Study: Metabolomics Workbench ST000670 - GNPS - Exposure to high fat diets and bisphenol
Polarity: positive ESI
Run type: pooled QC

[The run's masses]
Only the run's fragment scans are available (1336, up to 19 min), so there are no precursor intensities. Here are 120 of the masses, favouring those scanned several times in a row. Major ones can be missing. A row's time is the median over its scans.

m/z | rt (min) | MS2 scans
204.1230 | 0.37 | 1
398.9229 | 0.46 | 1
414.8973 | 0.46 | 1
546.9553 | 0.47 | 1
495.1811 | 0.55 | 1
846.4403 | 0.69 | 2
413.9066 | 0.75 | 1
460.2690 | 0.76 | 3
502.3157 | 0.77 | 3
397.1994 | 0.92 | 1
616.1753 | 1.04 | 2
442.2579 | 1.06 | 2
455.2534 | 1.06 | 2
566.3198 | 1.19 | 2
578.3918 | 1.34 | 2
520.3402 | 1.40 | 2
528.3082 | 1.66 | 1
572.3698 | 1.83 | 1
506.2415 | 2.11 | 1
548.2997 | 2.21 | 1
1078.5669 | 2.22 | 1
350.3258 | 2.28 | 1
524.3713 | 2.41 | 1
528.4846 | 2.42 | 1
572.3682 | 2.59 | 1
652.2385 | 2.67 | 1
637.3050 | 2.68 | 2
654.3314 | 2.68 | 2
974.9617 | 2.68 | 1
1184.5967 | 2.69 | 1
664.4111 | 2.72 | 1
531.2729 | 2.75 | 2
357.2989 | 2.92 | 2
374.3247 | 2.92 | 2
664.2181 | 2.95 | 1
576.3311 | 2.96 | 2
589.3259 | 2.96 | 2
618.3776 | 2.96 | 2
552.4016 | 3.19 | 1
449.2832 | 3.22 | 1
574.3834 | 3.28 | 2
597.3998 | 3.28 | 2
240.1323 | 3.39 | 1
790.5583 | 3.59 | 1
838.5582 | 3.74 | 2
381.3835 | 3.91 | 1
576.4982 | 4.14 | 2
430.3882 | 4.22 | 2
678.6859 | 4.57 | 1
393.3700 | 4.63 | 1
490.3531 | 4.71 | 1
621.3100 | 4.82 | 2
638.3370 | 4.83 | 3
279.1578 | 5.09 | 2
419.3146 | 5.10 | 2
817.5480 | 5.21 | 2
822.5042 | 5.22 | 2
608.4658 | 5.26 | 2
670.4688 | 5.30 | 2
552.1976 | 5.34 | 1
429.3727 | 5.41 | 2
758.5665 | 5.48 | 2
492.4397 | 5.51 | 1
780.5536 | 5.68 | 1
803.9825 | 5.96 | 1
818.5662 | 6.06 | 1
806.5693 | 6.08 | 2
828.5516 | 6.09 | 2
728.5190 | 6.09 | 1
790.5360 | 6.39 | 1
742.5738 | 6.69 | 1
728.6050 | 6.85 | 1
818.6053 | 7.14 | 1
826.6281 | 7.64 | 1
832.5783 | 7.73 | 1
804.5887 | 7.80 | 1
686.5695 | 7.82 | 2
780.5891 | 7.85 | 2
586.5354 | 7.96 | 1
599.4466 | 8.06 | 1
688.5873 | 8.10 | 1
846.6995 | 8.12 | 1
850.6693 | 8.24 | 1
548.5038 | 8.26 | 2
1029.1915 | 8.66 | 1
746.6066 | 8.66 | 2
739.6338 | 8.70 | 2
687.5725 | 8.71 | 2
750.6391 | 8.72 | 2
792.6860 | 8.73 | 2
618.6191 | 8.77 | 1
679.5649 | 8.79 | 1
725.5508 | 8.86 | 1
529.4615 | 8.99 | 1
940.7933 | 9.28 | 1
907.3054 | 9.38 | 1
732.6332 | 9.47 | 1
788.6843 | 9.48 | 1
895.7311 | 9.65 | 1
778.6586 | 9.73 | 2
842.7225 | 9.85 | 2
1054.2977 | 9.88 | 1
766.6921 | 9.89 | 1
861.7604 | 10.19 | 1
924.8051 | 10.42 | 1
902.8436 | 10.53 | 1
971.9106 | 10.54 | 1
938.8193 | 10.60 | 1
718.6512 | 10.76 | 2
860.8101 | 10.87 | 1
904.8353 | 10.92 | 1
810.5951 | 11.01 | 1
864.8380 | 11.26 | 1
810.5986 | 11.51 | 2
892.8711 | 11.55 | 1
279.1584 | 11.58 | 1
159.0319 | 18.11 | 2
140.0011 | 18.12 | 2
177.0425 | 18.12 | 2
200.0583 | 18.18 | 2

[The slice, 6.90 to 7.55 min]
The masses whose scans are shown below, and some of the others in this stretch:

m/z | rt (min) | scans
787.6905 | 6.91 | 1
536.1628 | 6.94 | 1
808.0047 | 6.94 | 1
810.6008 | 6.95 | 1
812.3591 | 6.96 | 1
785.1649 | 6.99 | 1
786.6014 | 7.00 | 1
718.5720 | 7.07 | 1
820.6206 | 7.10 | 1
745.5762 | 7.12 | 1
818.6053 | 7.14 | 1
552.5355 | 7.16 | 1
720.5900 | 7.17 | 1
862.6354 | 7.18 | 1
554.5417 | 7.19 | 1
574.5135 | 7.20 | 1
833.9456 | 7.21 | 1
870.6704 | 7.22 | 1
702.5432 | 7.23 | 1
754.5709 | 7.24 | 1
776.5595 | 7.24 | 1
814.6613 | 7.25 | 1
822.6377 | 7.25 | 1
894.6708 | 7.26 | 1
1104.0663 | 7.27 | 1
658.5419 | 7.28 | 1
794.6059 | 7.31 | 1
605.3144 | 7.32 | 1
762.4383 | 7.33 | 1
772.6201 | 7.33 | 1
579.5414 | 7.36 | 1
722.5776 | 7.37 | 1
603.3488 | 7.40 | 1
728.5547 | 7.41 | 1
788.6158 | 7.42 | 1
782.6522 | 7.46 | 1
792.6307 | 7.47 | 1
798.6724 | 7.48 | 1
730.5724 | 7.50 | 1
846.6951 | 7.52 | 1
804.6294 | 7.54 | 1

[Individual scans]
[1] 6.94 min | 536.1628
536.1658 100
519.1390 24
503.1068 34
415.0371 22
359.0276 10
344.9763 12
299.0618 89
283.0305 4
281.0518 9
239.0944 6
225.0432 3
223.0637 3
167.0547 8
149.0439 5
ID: Reads as siloxane background ion.

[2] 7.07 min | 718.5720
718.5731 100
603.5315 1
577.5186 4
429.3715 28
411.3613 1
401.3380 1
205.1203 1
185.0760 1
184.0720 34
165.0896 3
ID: Level 3: PC O-32:1 | C40H80NO7P | [M+H]+.
Fragment ions: 718.5731 precursor | 577.5186 C37H69O4+ | 184.0720 C5H15NO4P+ | 165.0896 C10H13O2+

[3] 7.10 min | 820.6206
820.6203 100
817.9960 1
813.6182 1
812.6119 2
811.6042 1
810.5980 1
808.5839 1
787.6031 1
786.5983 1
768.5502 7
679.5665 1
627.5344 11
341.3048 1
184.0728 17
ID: ether phosphatidylcholine; PC O-40:6; C48H86NO7P; [M+H]+.
Fragment ions: 820.6203 precursor | 627.5344 C41H71O4+ (C7H16NO3P lost) | 341.3048 C21H41O3+ | 184.0728 C5H15NO4P+

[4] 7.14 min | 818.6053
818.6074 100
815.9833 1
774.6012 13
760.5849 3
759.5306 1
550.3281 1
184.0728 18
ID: C48H85NO7P+; most likely C48H84NO7P as [M+H]+. No structure assigned. This scan alone may not settle the call.
Fragment ions: 818.6074 precursor | 759.5306 C45H76O7P+ (C3H9N lost) | 184.0728 C5H15NO4P+

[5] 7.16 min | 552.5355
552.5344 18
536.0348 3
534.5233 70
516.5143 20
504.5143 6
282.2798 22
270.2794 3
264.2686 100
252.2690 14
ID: [M+H]+ of Cer 18:1;O2/17:0, C35H69NO3 (rule-based lipid annotation). Double-bond positions are not determined.
Fragment ions: 552.5344 precursor | 534.5233 C35H68NO2+ (H2O lost) | 516.5143 C35H66NO+ (2 H2O lost) | 504.5143 C34H66NO+ (CH4O2 lost) | 282.2798 C18H36NO+ | 264.2686 C18H34N+ | 252.2690 C17H34N+

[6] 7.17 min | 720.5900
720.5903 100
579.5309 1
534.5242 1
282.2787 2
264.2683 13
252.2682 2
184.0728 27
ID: [M+H]+ of PC O-32:0, C40H82NO7P (rule-based lipid annotation).
Fragment ions: 720.5903 precursor | 282.2787 C18H36NO+ | 264.2683 C18H34N+ | 252.2682 C17H34N+ | 184.0728 C5H15NO4P+

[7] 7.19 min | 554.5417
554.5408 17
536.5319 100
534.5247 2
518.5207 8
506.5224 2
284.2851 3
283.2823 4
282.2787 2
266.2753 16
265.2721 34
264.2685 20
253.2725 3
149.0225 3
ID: Tentative composition C35H70NO3+. What was isolated is the M+2 isotope of that ion.

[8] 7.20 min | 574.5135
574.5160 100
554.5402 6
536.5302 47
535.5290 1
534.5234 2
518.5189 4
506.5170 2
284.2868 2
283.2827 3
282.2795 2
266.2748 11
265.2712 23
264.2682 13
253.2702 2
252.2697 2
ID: Elutes with scan 5, and the two masses fit one molecule, C35H69NO3, as [M+H]+ there and [M+Na]+ here. So this ion is probably C35H69NNaO3+.

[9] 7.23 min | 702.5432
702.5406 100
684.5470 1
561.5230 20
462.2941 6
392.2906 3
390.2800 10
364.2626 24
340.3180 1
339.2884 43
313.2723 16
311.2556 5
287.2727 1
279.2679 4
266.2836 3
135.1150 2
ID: C39H77NO7P+; most likely C39H76NO7P as [M+H]+. No structure assigned. Class: Glycerophospholipids.
Fragment ions: 702.5406 precursor | 561.5230 C37H69O3+ (C2H8NO4P lost) | 462.2941 C23H45NO6P+ | 392.2906 C20H43NO4P+ | 339.2884 C21H39O3+ | 313.2723 C19H37O3+ | 311.2556 C19H35O3+ | 279.2679 C19H35O+ | 266.2836 C18H36N+

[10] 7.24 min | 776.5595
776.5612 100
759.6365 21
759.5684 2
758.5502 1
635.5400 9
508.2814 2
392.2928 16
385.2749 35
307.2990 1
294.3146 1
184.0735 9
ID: The ion is C45H79NO7P+. Class: Glycerophospholipids.
Fragment ions: 776.5612 precursor | 635.5400 C43H71O3+ (C2H8NO4P lost) | 508.2814 C27H43NO6P+ | 385.2749 C25H37O3+ | 184.0735 C5H15NO4P+

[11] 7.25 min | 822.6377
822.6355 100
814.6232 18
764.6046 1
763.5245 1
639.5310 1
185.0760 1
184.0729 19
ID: [M+H]+ of PC O-40:5, C48H88NO7P (rule-based lipid annotation).
Fragment ions: 822.6355 precursor | 184.0729 C5H15NO4P+

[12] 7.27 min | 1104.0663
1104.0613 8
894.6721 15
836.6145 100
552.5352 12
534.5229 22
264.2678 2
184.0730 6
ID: Tentative composition C70H139N2O6+. Some main peaks are unassigned, so the spectrum may be mixed.

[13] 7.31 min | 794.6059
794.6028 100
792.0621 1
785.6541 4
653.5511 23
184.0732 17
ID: Likely the lipid PC O-38:5 (C46H84NO7P, [M+H]+). This scan alone may not settle the call.
Fragment ions: 794.6028 precursor | 184.0732 C5H15NO4P+

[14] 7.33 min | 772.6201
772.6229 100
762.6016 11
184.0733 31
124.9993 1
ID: C44H87NO7P+; most likely C44H86NO7P as [M+H]+. No structure assigned. Class: Glycerophospholipids.
Fragment ions: 772.6229 precursor | 184.0733 C5H15NO4P+

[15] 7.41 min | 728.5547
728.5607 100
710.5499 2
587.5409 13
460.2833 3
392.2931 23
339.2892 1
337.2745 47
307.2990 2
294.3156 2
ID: A weak lead: PE O-36:3, C41H78NO7P, [M+H]+.
Fragment ions: 728.5607 precursor | 587.5409 C39H71O3+ (C2H8NO4P lost) | 460.2833 C23H43NO6P+ | 337.2745 C21H37O3+ | 307.2990 C21H39O+

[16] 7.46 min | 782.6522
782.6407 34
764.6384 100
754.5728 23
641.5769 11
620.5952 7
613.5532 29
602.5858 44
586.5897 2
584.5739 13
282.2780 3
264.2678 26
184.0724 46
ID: Neutral losses: H2O to 764.6384, C6H12O6 to 602.5858.

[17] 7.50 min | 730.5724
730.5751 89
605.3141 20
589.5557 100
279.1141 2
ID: Tentative composition C41H81NO7P+. Class: Glycerophospholipids.
Fragment ions: 730.5751 precursor | 589.5557 C39H73O3+ (C2H8NO4P lost)

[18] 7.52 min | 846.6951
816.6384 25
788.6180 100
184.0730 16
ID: A weak lead: HexCer 42:1;O4, C48H93NO10, [M+H]+. What was isolated is the M+2 isotope of that ion.

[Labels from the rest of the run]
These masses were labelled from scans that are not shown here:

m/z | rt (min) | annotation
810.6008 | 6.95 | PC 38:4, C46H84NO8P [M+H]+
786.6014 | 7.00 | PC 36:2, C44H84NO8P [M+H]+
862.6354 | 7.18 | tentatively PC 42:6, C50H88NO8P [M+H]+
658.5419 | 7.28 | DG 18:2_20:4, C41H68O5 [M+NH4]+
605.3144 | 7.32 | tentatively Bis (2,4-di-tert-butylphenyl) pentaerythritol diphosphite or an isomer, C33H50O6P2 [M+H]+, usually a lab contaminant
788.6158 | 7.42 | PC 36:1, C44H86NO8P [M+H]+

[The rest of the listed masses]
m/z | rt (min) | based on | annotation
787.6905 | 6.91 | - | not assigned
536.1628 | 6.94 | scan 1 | probably a siloxane background ion
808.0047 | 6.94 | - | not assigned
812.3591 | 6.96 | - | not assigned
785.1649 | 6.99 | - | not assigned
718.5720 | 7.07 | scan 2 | PC O-32:1, C40H80NO7P [M+H]+
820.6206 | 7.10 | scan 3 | PC O-40:6, C48H86NO7P [M+H]+
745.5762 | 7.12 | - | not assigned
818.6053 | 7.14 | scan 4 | probably C48H84NO7P [M+H]+
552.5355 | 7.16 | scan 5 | Cer 18:1;O2/17:0, C35H69NO3 [M+H]+
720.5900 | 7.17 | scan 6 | PC O-32:0, C40H82NO7P [M+H]+
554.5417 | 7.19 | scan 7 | perhaps an isotope peak of C35H70NO3+
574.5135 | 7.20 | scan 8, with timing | probably [M+Na]+ of the molecule that gives 552.5355 (Cer 18:1;O2/17:0)
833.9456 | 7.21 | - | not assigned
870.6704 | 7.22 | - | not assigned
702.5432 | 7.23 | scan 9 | probably C39H76NO7P [M+H]+
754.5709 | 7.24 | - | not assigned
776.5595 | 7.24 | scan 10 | C45H79NO7P+
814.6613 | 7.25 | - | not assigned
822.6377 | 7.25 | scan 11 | PC O-40:5, C48H88NO7P [M+H]+
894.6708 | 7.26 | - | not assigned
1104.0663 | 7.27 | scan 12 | tentatively C70H139N2O6+ (the spectrum may be mixed)
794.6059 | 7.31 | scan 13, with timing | likely PC O-38:5, C46H84NO7P [M+H]+, though it may just be [M+Na]+ of the molecule that gives 772.6201 (C44H86NO7P)
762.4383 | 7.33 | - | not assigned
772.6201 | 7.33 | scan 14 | probably C44H86NO7P [M+H]+
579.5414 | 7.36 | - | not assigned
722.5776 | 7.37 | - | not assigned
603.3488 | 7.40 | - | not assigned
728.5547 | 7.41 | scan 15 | tentatively PE O-36:3, C41H78NO7P [M+H]+
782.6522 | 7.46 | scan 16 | not assigned
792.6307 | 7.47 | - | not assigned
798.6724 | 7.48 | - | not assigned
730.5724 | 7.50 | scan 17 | tentatively C41H81NO7P+
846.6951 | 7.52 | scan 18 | perhaps an isotope peak of C48H94NO10+
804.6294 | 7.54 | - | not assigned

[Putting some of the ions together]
- At 7.16 min, 2 masses probably come from one molecule, Cer 18:1;O2/17:0 (C35H69NO3): 552.5355 [M+H]+ and 574.5135 [M+Na]+.